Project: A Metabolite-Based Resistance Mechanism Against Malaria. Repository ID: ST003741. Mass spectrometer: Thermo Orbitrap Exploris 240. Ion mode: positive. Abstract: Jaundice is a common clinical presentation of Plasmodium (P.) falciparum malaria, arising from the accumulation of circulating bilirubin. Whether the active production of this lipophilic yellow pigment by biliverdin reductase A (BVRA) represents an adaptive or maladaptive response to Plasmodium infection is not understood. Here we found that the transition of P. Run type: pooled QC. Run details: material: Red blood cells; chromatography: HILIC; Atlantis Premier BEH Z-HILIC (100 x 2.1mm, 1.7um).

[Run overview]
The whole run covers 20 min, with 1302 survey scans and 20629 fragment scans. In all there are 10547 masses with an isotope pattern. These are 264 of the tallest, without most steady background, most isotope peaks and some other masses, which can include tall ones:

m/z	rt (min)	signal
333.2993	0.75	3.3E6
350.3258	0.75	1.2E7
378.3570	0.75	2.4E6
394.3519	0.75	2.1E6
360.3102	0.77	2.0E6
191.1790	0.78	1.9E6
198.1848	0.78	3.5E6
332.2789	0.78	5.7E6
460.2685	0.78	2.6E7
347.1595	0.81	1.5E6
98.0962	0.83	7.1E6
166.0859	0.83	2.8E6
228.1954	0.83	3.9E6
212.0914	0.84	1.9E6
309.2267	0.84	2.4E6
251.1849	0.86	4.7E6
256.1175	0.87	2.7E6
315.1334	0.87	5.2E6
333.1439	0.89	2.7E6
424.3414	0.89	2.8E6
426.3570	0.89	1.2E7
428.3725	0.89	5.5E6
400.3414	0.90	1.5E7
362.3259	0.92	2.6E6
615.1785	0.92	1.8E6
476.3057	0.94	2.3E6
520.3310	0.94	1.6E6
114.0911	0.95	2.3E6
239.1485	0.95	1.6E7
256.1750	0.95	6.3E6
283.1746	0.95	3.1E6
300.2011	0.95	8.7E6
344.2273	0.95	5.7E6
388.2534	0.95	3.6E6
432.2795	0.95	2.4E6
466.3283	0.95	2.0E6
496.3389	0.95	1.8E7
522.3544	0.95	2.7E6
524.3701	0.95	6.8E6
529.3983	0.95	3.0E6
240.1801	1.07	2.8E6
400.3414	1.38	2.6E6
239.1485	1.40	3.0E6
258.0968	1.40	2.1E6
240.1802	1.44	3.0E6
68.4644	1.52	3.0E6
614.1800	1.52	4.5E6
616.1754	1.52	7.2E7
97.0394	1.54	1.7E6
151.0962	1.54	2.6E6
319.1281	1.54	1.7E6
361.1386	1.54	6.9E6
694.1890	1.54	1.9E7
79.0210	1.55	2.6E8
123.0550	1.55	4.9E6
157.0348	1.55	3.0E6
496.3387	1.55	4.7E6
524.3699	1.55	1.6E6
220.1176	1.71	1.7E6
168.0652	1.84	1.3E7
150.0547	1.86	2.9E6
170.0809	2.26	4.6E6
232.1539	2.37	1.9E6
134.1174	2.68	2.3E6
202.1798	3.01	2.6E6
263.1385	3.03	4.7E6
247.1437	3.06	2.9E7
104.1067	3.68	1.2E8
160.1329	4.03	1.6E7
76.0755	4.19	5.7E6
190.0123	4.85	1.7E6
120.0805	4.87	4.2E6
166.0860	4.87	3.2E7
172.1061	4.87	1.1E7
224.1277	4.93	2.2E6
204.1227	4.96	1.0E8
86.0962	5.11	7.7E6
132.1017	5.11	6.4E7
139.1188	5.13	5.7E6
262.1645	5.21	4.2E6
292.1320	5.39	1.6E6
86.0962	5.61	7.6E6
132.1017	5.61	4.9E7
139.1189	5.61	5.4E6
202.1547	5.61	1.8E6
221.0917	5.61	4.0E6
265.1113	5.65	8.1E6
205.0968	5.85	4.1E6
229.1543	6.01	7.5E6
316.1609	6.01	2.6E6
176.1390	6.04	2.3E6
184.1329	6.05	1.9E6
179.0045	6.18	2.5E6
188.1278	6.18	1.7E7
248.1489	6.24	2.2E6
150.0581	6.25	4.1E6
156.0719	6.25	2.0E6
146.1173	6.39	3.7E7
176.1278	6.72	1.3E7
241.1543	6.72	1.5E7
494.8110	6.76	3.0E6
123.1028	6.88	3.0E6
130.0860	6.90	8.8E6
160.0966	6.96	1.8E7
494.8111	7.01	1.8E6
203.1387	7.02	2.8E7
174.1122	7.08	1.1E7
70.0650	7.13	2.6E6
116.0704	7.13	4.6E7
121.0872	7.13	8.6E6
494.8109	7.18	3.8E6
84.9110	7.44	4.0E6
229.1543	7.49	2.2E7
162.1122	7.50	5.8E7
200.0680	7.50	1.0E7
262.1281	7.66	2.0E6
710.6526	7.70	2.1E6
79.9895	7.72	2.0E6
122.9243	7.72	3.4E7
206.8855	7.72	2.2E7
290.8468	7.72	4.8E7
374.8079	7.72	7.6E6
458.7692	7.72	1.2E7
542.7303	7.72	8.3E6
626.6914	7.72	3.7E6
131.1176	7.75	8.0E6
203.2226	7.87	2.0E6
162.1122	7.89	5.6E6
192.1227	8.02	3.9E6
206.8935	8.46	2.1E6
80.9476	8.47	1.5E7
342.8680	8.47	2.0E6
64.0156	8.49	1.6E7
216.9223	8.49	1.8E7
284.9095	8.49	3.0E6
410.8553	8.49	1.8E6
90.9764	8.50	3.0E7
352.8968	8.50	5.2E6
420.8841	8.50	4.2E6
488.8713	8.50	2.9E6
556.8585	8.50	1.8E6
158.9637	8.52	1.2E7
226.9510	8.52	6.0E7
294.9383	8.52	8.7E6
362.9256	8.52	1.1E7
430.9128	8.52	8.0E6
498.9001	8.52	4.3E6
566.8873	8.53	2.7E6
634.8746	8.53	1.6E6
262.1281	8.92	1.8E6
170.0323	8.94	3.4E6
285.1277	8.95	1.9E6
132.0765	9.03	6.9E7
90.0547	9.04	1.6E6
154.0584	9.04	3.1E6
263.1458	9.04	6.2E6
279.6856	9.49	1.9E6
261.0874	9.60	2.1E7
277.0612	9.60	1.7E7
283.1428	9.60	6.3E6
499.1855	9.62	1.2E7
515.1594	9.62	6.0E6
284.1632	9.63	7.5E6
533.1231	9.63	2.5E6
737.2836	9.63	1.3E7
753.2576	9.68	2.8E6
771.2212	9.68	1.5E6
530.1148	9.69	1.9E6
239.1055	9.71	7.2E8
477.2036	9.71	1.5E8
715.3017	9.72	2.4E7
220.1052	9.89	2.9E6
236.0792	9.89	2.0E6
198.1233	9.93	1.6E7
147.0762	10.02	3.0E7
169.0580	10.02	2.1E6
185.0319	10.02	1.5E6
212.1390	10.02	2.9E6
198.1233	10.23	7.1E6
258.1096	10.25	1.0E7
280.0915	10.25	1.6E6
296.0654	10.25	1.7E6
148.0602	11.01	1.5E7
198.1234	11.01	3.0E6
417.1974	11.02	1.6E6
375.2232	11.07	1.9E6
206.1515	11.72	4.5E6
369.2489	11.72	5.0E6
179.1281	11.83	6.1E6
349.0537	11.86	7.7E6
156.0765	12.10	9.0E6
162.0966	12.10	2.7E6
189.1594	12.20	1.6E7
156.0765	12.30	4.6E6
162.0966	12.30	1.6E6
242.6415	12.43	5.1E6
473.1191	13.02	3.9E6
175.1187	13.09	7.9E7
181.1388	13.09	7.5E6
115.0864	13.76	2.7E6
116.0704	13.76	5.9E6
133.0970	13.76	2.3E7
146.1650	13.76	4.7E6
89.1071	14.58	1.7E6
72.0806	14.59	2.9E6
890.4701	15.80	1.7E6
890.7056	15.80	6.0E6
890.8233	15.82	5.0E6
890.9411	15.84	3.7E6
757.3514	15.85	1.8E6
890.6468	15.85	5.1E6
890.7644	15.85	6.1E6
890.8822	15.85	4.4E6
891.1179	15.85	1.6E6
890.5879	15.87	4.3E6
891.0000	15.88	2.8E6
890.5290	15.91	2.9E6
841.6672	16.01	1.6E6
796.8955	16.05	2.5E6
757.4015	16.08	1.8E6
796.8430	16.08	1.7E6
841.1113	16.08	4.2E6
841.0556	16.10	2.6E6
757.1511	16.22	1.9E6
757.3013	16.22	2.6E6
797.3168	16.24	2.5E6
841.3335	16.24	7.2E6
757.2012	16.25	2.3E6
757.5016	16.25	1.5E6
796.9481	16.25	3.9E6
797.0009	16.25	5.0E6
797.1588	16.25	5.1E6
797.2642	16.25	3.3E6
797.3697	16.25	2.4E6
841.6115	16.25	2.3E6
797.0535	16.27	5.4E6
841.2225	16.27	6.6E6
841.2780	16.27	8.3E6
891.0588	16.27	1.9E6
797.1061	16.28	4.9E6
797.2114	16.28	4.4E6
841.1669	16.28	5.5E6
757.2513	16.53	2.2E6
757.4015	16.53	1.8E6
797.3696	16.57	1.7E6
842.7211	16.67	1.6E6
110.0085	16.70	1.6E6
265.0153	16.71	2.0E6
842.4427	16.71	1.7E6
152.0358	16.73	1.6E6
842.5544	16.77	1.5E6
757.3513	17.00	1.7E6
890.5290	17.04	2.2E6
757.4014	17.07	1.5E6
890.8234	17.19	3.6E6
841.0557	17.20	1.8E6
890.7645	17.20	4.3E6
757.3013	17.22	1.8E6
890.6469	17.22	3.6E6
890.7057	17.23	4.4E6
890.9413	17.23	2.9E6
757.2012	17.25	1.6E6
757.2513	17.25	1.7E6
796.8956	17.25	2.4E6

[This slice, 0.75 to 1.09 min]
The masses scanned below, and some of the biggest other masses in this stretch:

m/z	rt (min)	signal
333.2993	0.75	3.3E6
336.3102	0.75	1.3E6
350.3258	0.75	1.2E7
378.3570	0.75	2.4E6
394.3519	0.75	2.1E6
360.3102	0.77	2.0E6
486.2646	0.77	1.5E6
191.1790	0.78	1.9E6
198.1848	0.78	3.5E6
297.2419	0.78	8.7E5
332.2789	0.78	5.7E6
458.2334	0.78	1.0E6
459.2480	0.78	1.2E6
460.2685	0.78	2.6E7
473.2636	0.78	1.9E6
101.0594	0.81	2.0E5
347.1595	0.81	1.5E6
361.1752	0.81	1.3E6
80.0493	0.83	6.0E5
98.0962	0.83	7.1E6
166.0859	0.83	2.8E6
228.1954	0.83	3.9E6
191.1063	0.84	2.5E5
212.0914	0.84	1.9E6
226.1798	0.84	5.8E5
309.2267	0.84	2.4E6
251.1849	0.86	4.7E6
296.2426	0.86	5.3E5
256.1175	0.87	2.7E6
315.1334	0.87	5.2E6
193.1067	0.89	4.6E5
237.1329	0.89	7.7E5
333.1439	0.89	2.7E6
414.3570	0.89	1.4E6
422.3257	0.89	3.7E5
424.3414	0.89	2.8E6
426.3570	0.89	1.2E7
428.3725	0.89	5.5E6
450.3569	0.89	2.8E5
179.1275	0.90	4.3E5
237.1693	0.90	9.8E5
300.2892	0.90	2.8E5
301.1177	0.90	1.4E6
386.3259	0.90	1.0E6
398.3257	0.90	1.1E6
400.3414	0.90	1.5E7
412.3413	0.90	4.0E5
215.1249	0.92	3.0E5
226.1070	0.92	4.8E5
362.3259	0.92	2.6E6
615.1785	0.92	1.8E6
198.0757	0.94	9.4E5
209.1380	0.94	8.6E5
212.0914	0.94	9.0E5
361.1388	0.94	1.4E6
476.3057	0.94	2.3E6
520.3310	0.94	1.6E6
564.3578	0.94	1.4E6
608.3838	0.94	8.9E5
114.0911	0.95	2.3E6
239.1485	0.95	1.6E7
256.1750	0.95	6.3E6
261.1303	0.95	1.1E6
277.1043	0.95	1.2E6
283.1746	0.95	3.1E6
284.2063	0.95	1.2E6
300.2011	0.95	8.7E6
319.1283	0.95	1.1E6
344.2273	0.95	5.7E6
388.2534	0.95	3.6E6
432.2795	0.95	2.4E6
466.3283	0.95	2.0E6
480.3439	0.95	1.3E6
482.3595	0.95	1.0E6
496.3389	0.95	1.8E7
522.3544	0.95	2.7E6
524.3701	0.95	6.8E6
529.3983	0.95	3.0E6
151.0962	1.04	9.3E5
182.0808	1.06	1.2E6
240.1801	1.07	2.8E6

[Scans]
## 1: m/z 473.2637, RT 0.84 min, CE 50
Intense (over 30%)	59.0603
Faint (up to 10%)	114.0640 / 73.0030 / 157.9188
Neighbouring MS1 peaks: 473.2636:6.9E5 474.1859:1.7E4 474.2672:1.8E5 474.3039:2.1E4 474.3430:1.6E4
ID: Best ion formula, uncertain: C26H37N2O6+. Estimated probability 0.51.
Peak formulas, by exact mass: m/z 59.0603 C2H7N2+

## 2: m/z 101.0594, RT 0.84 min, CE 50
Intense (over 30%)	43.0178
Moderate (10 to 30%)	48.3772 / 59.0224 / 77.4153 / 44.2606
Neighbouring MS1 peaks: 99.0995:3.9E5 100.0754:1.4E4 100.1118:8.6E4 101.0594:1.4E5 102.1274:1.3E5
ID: Best ion formula, uncertain: C5H9O2+. Possibly formed in the source. Estimated probability 0.83.
Peak formulas, by exact mass: m/z 43.0178 C2H3O+

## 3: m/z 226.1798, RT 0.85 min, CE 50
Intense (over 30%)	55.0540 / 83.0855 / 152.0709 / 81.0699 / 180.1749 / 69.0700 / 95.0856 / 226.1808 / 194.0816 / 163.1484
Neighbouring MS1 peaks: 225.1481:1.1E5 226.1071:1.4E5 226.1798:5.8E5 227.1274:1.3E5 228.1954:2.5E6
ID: Composition C13H24NO2+; not identified further. Estimated probability 0.99.
Peak formulas, by exact mass: m/z 55.0540 C4H7+; m/z 69.0700 C5H9+; m/z 81.0699 C6H9+; m/z 83.0855 C6H11+; m/z 95.0856 C7H11+; m/z 163.1484 C12H19+; m/z 180.1749 C12H22N+; m/z 226.1808 C13H24NO2+ (precursor)

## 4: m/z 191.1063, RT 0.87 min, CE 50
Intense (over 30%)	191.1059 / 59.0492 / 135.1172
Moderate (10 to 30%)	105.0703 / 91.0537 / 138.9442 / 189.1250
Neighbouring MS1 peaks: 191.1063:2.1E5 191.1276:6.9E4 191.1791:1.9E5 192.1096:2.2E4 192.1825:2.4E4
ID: Composition C12H15O2+; not identified further. Possibly formed in the source. Estimated probability 0.94.
Peak formulas, by exact mass: m/z 59.0492 C3H7O+; m/z 91.0537 C7H7+; m/z 105.0703 C8H9+; m/z 135.1172 C10H15+; m/z 191.1059 C12H15O2+ (precursor)

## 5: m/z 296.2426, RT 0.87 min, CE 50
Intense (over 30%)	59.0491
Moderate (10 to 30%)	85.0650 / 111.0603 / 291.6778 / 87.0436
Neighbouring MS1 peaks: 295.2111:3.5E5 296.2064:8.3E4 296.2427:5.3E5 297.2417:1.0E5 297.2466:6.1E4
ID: Small ions: 87.0436 C4H7O2+, 85.0650 C5H9O+, 59.0491 C3H7O+. Formula: undetermined. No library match.

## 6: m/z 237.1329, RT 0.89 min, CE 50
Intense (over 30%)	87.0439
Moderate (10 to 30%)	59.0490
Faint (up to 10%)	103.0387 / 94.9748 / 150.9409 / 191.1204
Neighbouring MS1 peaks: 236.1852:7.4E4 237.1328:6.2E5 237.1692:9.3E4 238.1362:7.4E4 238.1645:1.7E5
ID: Ion C10H21O6+, likely [M+H]+ of C10H20O6; structure open. Estimated probability 0.99.
Peak formulas, by exact mass: m/z 59.0490 C3H7O+; m/z 87.0439 C4H7O2+; m/z 103.0387 C4H7O3+

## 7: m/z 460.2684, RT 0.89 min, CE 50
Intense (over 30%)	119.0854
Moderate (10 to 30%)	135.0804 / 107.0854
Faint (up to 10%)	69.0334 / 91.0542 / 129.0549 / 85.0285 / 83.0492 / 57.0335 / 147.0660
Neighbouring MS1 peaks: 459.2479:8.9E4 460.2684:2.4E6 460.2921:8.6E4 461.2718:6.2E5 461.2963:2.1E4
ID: Best ion formula, uncertain: C26H38NO6+. This scan alone may not settle the call. Estimated probability 0.70.
Peak formulas, by exact mass: m/z 69.0334 C4H5O+; m/z 91.0542 C7H7+; m/z 107.0854 C8H11+; m/z 119.0854 C9H11+; m/z 135.0804 C9H11O+

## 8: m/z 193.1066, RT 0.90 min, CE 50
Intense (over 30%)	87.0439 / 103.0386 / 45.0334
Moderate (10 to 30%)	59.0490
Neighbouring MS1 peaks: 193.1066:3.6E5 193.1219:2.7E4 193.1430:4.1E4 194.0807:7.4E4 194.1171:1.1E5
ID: Ion C8H17O5+, likely [M+H]+ of C8H16O5; structure open. Estimated probability 0.97.
Peak formulas, by exact mass: m/z 45.0334 C2H5O+; m/z 59.0490 C3H7O+; m/z 87.0439 C4H7O2+; m/z 103.0386 C4H7O3+

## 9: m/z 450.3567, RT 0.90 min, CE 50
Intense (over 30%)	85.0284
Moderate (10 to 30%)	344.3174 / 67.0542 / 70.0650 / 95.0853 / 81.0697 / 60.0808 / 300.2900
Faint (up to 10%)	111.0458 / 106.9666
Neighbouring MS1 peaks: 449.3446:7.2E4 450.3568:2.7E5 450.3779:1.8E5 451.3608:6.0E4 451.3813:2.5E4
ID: Composition C27H48NO4+; not identified further. Estimated probability 1.00. Class: Fatty Acyls.
Peak formulas, by exact mass: m/z 60.0808 C3H10N+; m/z 67.0542 C5H7+; m/z 70.0650 C4H8N+; m/z 81.0697 C6H9+; m/z 85.0284 C4H5O2+; m/z 95.0853 C7H11+; m/z 300.2900 C18H38NO2+

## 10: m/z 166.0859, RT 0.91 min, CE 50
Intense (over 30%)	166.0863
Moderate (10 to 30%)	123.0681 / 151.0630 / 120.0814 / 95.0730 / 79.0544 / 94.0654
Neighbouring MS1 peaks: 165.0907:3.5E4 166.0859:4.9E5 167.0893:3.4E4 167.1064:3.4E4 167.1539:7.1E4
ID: Ion C9H12NO2+, likely [M+H]+ of C9H11NO2; structure open. Estimated probability 0.76.
Peak formulas, by exact mass: m/z 79.0544 C6H7+; m/z 94.0654 C6H8N+; m/z 120.0814 C8H10N+; m/z 123.0681 C7H9NO+•; m/z 151.0630 C8H9NO2+•; m/z 166.0863 C9H12NO2+ (precursor)

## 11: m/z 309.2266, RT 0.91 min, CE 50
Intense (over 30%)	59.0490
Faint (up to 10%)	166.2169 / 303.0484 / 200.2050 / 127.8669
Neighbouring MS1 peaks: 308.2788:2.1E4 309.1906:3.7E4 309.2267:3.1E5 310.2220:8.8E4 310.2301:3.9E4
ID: Tentatively PPG (5), CC(O)COC(C)COC(C)COC(C)COC(C)CO or a related isomer (C15H32O6, [M+H]+). Estimated probability 0.67.
Candidates for C15H32O6 [M+H]+, with the chance of each: PPG (5), CC(O)COC(C)COC(C)COC(C)COC(C)CO (42%); none of these (58%)
Peak formulas, by exact mass: m/z 59.0490 C3H7O+

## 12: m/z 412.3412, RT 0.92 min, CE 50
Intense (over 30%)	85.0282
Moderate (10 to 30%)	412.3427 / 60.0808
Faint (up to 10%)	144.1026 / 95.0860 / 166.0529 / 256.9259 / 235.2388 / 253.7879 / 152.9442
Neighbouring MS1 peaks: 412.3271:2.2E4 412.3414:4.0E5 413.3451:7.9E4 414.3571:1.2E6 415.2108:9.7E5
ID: Composition C24H46NO4+; not identified further. Estimated probability 1.00. Class: Fatty Acyls.
Peak formulas, by exact mass: m/z 60.0808 C3H10N+; m/z 85.0282 C4H5O2+; m/z 95.0860 C7H11+; m/z 144.1026 C7H14NO2+; m/z 412.3427 C24H46NO4+ (precursor)

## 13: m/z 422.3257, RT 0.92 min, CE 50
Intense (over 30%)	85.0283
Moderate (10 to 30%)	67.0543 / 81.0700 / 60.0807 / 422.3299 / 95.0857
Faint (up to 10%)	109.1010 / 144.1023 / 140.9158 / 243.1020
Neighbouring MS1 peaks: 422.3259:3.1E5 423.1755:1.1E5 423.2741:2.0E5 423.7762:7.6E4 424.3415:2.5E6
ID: Composition C25H44NO4+; not identified further. Estimated probability 1.00. Class: Fatty Acyls.
Peak formulas, by exact mass: m/z 60.0807 C3H10N+; m/z 67.0543 C5H7+; m/z 81.0700 C6H9+; m/z 85.0283 C4H5O2+; m/z 95.0857 C7H11+; m/z 109.1010 C8H13+; m/z 144.1023 C7H14NO2+; m/z 422.3299 C25H44NO4+ (precursor)

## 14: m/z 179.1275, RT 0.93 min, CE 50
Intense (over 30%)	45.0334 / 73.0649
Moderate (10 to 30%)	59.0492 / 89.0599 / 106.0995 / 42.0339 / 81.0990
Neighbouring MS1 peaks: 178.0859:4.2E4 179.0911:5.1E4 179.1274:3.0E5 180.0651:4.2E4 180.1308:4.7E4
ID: Ion C8H19O4+, likely [M+H]+ of C8H18O4; structure open. Estimated probability 0.98. Class: Organooxygen compounds.
Candidates for C8H18O4 [M+H]+, with the chance of each: 2-[2-(2-Ethoxyethoxy)ethoxy]ethanol, CCOCCOCCOCCO (13%); 2-[2-(3-methoxypropoxy)ethoxy]ethanol, COCCCOCCOCCO (in silico) (3%); none of these (84%)
Peak formulas, by exact mass: m/z 45.0334 C2H5O+; m/z 59.0492 C3H7O+; m/z 73.0649 C4H9O+; m/z 89.0599 C4H9O2+

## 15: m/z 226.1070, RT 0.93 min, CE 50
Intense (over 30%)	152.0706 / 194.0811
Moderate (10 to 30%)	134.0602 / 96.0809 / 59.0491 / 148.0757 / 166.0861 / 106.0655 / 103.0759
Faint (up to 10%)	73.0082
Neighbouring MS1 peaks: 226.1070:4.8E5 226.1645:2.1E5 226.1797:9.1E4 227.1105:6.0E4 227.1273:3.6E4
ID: Ion C11H16NO4+, likely [M+H]+ of C11H15NO4; structure open. Estimated probability 0.86.
Peak formulas, by exact mass: m/z 59.0491 C3H7O+; m/z 96.0809 C6H10N+; m/z 103.0759 C5H11O2+; m/z 106.0655 C7H8N+; m/z 134.0602 C8H8NO+; m/z 148.0757 C9H10NO+; m/z 152.0706 C8H10NO2+; m/z 166.0861 C9H12NO2+; m/z 194.0811 C10H12NO3+

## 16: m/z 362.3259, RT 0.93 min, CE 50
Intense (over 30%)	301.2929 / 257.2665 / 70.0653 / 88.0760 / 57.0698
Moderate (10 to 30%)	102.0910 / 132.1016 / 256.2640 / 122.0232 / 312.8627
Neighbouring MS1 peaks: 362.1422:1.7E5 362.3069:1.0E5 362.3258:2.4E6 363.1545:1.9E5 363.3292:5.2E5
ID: Composition C20H44NO4+; not identified further.

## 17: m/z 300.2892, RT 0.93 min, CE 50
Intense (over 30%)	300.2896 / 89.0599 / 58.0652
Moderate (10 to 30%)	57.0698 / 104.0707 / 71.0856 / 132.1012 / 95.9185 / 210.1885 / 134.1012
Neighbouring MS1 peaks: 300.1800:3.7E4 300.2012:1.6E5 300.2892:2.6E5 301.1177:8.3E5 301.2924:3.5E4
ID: Composition C18H38NO2+; not identified further. Estimated probability 0.99. Class: Carboxylic acids and derivatives. Possibly formed in the source.
Peak formulas, by exact mass: m/z 57.0698 C4H9+; m/z 58.0652 C3H8N+; m/z 71.0856 C5H11+; m/z 104.0707 C4H10NO2+; m/z 132.1012 C6H14NO2+; m/z 300.2896 C18H38NO2+ (precursor)

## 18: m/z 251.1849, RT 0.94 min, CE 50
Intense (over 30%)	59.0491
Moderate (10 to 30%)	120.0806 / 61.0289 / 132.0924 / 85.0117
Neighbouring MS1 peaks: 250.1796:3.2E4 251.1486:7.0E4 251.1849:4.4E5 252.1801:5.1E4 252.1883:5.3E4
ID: Small ions: 120.0806 C8H10N+, 59.0491 C3H7O+. Often a marker: 120.0806 (phenylalanine immonium); isomers are possible. Ranked ion formulas (unconfirmed): C12H27O5+ 0.36. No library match.

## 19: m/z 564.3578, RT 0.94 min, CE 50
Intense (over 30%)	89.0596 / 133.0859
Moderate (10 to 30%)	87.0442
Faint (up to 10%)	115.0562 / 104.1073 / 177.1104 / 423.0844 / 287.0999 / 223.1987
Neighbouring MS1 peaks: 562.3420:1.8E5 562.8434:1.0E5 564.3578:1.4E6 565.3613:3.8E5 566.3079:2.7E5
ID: Best structure, with high confidence: dodecaethylene glycol, OCCOCCOCCOCCOCCOCCOCCOCCOCCOCCOCCOCCO (C24H50O13, [M+NH4]+). Estimated probability 0.94. Class: Organooxygen compounds.
Candidates for C24H50O13 [M+NH4]+, with the chance of each: dodecaethylene glycol, OCCOCCOCCOCCOCCOCCOCCOCCOCCOCCOCCOCCO (94%); none of these (6%)
Peak formulas, by exact mass: m/z 87.0442 C4H7O2+; m/z 89.0596 C4H9O2+ from *CCOCCO; m/z 133.0859 C6H13O3+ from *CCOCCOCCO

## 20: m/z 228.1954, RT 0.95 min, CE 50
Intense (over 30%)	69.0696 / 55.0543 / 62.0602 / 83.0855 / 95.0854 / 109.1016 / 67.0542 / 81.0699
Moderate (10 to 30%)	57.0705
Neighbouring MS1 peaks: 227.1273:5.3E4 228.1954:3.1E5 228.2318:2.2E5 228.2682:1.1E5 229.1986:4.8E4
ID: Ion C13H26NO2+, likely [M+H]+ of C13H25NO2; structure open. Estimated probability 0.73. The spectrum may be mixed.
Peak formulas, by exact mass: m/z 55.0543 C4H7+; m/z 57.0705 C4H9+; m/z 62.0602 C2H8NO+; m/z 67.0542 C5H7+; m/z 69.0696 C5H9+; m/z 81.0699 C6H9+; m/z 83.0855 C6H11+; m/z 95.0854 C7H11+; m/z 109.1016 C8H13+

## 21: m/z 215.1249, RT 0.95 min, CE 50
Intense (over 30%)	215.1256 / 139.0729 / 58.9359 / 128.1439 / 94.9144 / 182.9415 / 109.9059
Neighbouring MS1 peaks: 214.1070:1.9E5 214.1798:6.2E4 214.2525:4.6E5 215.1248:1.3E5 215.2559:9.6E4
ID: Composition C9H20NaO4+; not identified further. This ion alone may not settle the call. Some main peaks are unassigned, so the spectrum may be mixed. The spectrum may be mixed.

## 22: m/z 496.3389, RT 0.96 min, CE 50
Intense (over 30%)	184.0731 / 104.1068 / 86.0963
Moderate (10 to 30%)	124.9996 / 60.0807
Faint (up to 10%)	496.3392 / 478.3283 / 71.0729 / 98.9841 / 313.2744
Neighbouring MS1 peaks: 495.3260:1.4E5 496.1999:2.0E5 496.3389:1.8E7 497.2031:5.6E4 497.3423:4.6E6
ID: Level 3: LPC 16:0 | C24H50NO7P | [M+H]+. Branching and the place of the chain on the backbone are not determined.
Peak formulas, by exact mass: m/z 60.0807 C3H10N+; m/z 86.0963 C5H12N+; m/z 104.1068 C5H14NO+; m/z 124.9996 C2H6O4P+; m/z 184.0731 C5H15NO4P+; m/z 478.3283 C24H49NO6P+; m/z 496.3392 C24H51NO7P+ (precursor)

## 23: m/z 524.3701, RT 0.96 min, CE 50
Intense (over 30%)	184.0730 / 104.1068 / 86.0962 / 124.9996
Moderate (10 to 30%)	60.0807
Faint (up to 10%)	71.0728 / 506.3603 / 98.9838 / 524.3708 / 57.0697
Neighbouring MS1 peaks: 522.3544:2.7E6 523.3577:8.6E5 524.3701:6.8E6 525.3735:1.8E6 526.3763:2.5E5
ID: lysophosphatidylcholine; LPC 18:0; C26H54NO7P; [M+H]+.
Peak formulas, by exact mass: m/z 60.0807 C3H10N+; m/z 86.0962 C5H12N+; m/z 104.1068 C5H14NO+; m/z 124.9996 C2H6O4P+; m/z 184.0730 C5H15NO4P+; m/z 506.3603 C26H53NO6P+; m/z 524.3708 C26H55NO7P+ (precursor)

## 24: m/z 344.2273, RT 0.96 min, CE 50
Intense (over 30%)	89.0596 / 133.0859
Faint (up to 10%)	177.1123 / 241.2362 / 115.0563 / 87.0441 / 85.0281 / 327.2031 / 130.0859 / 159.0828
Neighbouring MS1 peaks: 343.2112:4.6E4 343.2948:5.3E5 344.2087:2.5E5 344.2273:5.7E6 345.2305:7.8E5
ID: Best structure, with high confidence: heptaethylene glycol, OCCOCCOCCOCCOCCOCCOCCO (C14H30O8, [M+NH4]+). Estimated probability 0.93. Class: Organooxygen compounds.
Candidates for C14H30O8 [M+NH4]+, with the chance of each: heptaethylene glycol, OCCOCCOCCOCCOCCOCCOCCO (93%); none of these (7%)
Peak formulas, by exact mass: m/z 85.0281 C4H5O2+; m/z 87.0441 C4H7O2+; m/z 89.0596 C4H9O2+ from *CCOCCO; m/z 133.0859 C6H13O3+ from *CCOCCOCCO; m/z 177.1123 C8H17O4+ from *CCOCCOCCOCCO

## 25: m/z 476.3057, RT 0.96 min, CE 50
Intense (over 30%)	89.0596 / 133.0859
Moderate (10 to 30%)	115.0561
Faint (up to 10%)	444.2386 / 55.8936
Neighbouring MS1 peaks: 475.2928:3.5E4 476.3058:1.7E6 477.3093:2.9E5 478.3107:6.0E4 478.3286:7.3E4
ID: Best structure, with high confidence: decaethylene glycol, OCCOCCOCCOCCOCCOCCOCCOCCOCCOCCO (C20H42O11, [M+NH4]+). Estimated probability 0.90. Class: Organooxygen compounds.
Candidates for C20H42O11 [M+NH4]+, with the chance of each: decaethylene glycol, OCCOCCOCCOCCOCCOCCOCCOCCOCCOCCO (90%); none of these (10%)
Peak formulas, by exact mass: m/z 89.0596 C4H9O2+ from *CCOCCO; m/z 133.0859 C6H13O3+ from *CCOCCOCCO

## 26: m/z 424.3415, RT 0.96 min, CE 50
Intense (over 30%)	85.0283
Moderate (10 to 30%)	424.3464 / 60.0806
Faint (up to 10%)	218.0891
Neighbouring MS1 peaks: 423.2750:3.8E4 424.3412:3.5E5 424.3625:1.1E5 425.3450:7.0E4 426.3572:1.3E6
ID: Best ion formula, uncertain: C25H46NO4+. Estimated probability 0.89. Class: Fatty Acyls.
Peak formulas, by exact mass: m/z 60.0806 C3H10N+; m/z 85.0283 C4H5O2+; m/z 424.3464 C25H46NO4+ (precursor)

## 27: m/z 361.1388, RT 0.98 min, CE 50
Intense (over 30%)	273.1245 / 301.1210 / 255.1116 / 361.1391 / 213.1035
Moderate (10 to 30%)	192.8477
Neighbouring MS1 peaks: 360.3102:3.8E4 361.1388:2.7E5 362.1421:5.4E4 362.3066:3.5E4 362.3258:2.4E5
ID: Best ion formula, uncertain: C18H21N2O6+. This scan alone may not settle the call.

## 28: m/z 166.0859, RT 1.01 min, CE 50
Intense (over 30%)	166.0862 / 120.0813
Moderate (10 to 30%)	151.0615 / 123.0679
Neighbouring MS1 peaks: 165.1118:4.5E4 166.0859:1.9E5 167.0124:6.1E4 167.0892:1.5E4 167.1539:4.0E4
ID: Ion C9H12NO2+, likely [M+H]+ of C9H11NO2; structure open. Estimated probability 0.77.
Candidates for C9H11NO2 [M+H]+, with the chance of each: 4-methyl-4,5-dihydro-2H-isoindole-1,3-diol, CC1CC=Cc2c(O)[nH]c(O)c21 (6%); Phenylalanine, NC(Cc1ccccc1)C(=O)O (4%); 4-ethenyl-5-(methylamino)benzene-1,2-diol, C=Cc1cc(O)c(O)cc1NC (3%); none of these (87%)
Peak formulas, by exact mass: m/z 120.0813 C8H10N+; m/z 123.0679 C7H9NO+•; m/z 166.0862 C9H12NO2+ (precursor)

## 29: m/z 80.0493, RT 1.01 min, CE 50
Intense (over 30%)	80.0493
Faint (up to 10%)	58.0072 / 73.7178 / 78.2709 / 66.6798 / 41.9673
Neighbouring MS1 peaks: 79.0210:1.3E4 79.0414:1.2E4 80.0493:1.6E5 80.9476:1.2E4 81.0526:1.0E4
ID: Best ion formula, uncertain: C5H6N+. This scan alone may not settle the call.

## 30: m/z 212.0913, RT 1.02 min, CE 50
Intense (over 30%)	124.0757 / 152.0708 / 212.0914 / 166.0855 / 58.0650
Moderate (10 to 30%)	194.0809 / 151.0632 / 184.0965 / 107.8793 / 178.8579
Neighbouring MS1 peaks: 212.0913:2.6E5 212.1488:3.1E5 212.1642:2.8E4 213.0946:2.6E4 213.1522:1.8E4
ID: Ion C10H14NO4+, likely [M+H]+ of C10H13NO4; structure open. Estimated probability 0.74. The spectrum may be mixed.
Peak formulas, by exact mass: m/z 58.0650 C3H8N+; m/z 124.0757 C7H10NO+; m/z 151.0632 C8H9NO2+•; m/z 152.0708 C8H10NO2+; m/z 166.0855 C9H12NO2+; m/z 184.0965 C9H14NO3+; m/z 194.0809 C10H12NO3+; m/z 212.0914 C10H14NO4+ (precursor)

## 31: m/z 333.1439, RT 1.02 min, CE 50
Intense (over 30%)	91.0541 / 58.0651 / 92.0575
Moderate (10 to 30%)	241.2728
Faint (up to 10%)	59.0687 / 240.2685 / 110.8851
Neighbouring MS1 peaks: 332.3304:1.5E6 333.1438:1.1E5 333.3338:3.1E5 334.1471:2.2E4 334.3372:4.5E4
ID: Best ion formula, uncertain: C17H21N2O5+. This scan alone may not settle the call. Estimated probability 0.89. The spectrum may be mixed.
Peak formulas, by exact mass: m/z 58.0651 C3H8N+; m/z 91.0541 C7H7+

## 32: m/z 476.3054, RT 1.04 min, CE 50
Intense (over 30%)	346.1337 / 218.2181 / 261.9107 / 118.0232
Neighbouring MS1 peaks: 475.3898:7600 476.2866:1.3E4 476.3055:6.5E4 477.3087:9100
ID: Composition C20H46NO11+; not identified further. This scan alone may not settle the call. Some main peaks are unassigned, so the spectrum may be mixed.

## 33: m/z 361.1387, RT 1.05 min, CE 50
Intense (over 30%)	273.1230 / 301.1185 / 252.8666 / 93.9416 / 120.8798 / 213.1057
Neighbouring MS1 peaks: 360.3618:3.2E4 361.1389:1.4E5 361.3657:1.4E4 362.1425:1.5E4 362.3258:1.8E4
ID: Best ion formula, uncertain: C18H21N2O6+. This scan alone may not settle the call. Some main peaks are unassigned, so the spectrum may be mixed.

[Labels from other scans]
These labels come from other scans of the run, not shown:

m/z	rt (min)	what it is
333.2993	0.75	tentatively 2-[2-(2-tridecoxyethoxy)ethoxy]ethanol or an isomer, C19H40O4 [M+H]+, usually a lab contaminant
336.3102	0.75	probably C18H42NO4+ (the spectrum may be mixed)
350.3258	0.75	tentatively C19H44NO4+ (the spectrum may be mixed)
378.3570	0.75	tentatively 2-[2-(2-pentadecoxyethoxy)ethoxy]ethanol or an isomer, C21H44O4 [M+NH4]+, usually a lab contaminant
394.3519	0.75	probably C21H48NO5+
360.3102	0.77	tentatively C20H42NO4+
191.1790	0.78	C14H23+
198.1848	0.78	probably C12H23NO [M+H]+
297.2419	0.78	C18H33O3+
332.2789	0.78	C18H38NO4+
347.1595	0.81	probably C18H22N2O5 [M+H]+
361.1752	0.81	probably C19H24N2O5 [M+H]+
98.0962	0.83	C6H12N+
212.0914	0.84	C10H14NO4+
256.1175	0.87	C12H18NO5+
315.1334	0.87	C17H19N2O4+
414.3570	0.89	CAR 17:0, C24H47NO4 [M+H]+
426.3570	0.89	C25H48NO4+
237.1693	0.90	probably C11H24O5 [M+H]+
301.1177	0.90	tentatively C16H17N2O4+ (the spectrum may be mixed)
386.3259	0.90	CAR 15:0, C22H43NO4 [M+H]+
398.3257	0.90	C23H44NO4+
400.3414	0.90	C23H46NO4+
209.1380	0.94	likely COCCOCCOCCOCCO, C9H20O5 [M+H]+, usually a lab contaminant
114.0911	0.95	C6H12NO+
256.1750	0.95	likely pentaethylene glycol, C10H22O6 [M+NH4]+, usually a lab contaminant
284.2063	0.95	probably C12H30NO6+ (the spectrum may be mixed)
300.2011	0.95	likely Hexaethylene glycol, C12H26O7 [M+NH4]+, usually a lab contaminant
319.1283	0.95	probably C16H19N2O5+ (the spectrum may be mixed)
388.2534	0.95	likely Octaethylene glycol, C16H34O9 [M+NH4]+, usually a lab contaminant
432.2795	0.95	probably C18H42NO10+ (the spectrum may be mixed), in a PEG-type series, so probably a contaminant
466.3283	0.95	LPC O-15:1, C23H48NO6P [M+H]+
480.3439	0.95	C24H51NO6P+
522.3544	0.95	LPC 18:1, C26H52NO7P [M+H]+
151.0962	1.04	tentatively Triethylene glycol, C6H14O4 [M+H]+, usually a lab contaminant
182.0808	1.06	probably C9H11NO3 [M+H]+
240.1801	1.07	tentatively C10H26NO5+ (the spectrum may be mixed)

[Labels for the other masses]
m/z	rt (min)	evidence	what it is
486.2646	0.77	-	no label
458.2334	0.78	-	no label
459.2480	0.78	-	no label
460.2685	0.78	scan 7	tentatively C26H38NO6+
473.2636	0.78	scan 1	tentatively C26H37N2O6+
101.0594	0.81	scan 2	tentatively C5H9O2+
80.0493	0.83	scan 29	tentatively C5H6N+
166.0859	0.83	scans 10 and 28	probably C9H11NO2 [M+H]+
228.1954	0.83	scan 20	probably C13H25NO2 [M+H]+ (the spectrum may be mixed)
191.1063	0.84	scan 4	C12H15O2+
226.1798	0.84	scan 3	C13H24NO2+
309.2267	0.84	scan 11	tentatively PPG (5) or an isomer, C15H32O6 [M+H]+, usually a lab contaminant
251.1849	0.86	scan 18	no label
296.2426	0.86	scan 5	no label
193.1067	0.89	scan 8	probably C8H16O5 [M+H]+
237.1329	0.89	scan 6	probably C10H20O6 [M+H]+
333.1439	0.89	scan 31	tentatively C17H21N2O5+ (the spectrum may be mixed)
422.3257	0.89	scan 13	C25H44NO4+
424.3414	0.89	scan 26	tentatively C25H46NO4+
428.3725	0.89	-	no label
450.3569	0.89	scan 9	C27H48NO4+
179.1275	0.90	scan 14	probably C8H18O4 [M+H]+
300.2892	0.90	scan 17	C18H38NO2+
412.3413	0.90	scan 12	C24H46NO4+
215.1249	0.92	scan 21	probably C9H20NaO4+ (the spectrum may be mixed)
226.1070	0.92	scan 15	probably C11H15NO4 [M+H]+
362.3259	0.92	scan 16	probably C20H44NO4+
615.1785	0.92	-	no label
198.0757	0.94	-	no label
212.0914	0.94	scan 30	probably C10H13NO4 [M+H]+ (the spectrum may be mixed)
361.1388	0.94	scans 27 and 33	tentatively C18H21N2O6+
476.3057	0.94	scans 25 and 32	decaethylene glycol, C20H42O11 [M+NH4]+, usually a lab contaminant
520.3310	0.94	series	likely a PEG-type polymer or detergent, in a series 44.026 Da apart in neutral mass
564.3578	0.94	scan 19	dodecaethylene glycol, C24H50O13 [M+NH4]+, usually a lab contaminant
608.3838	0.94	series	likely a PEG-type polymer or detergent, in a series 44.026 Da apart in neutral mass
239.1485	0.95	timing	probably [M+H]+ of the molecule that gives 256.1750 (likely pentaethylene glycol), usually a lab contaminant
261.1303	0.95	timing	probably [M+Na]+ of the molecule that gives 256.1750 (likely pentaethylene glycol), usually a lab contaminant
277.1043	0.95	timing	probably [M+K]+ of the molecule that gives 256.1750 (likely pentaethylene glycol), usually a lab contaminant
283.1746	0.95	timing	probably [M+H]+ of the molecule that gives 300.2011 (likely Hexaethylene glycol), usually a lab contaminant
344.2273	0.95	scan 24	heptaethylene glycol, C14H30O8 [M+NH4]+, usually a lab contaminant
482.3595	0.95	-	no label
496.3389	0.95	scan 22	LPC 16:0, C24H50NO7P [M+H]+
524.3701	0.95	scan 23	LPC 18:0, C26H54NO7P [M+H]+
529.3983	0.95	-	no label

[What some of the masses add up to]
- At 0.95 min, 2 masses probably come from one molecule, likely Hexaethylene glycol (C12H26O7), usually a lab contaminant: 300.2011 [M+NH4]+ and 283.1746 [M+H]+.
- At 0.95 min, 4 masses probably come from one molecule, likely pentaethylene glycol (C10H22O6), usually a lab contaminant: 256.1750 [M+NH4]+, 239.1485 [M+H]+, 261.1303 [M+Na]+ and 277.1043 [M+K]+.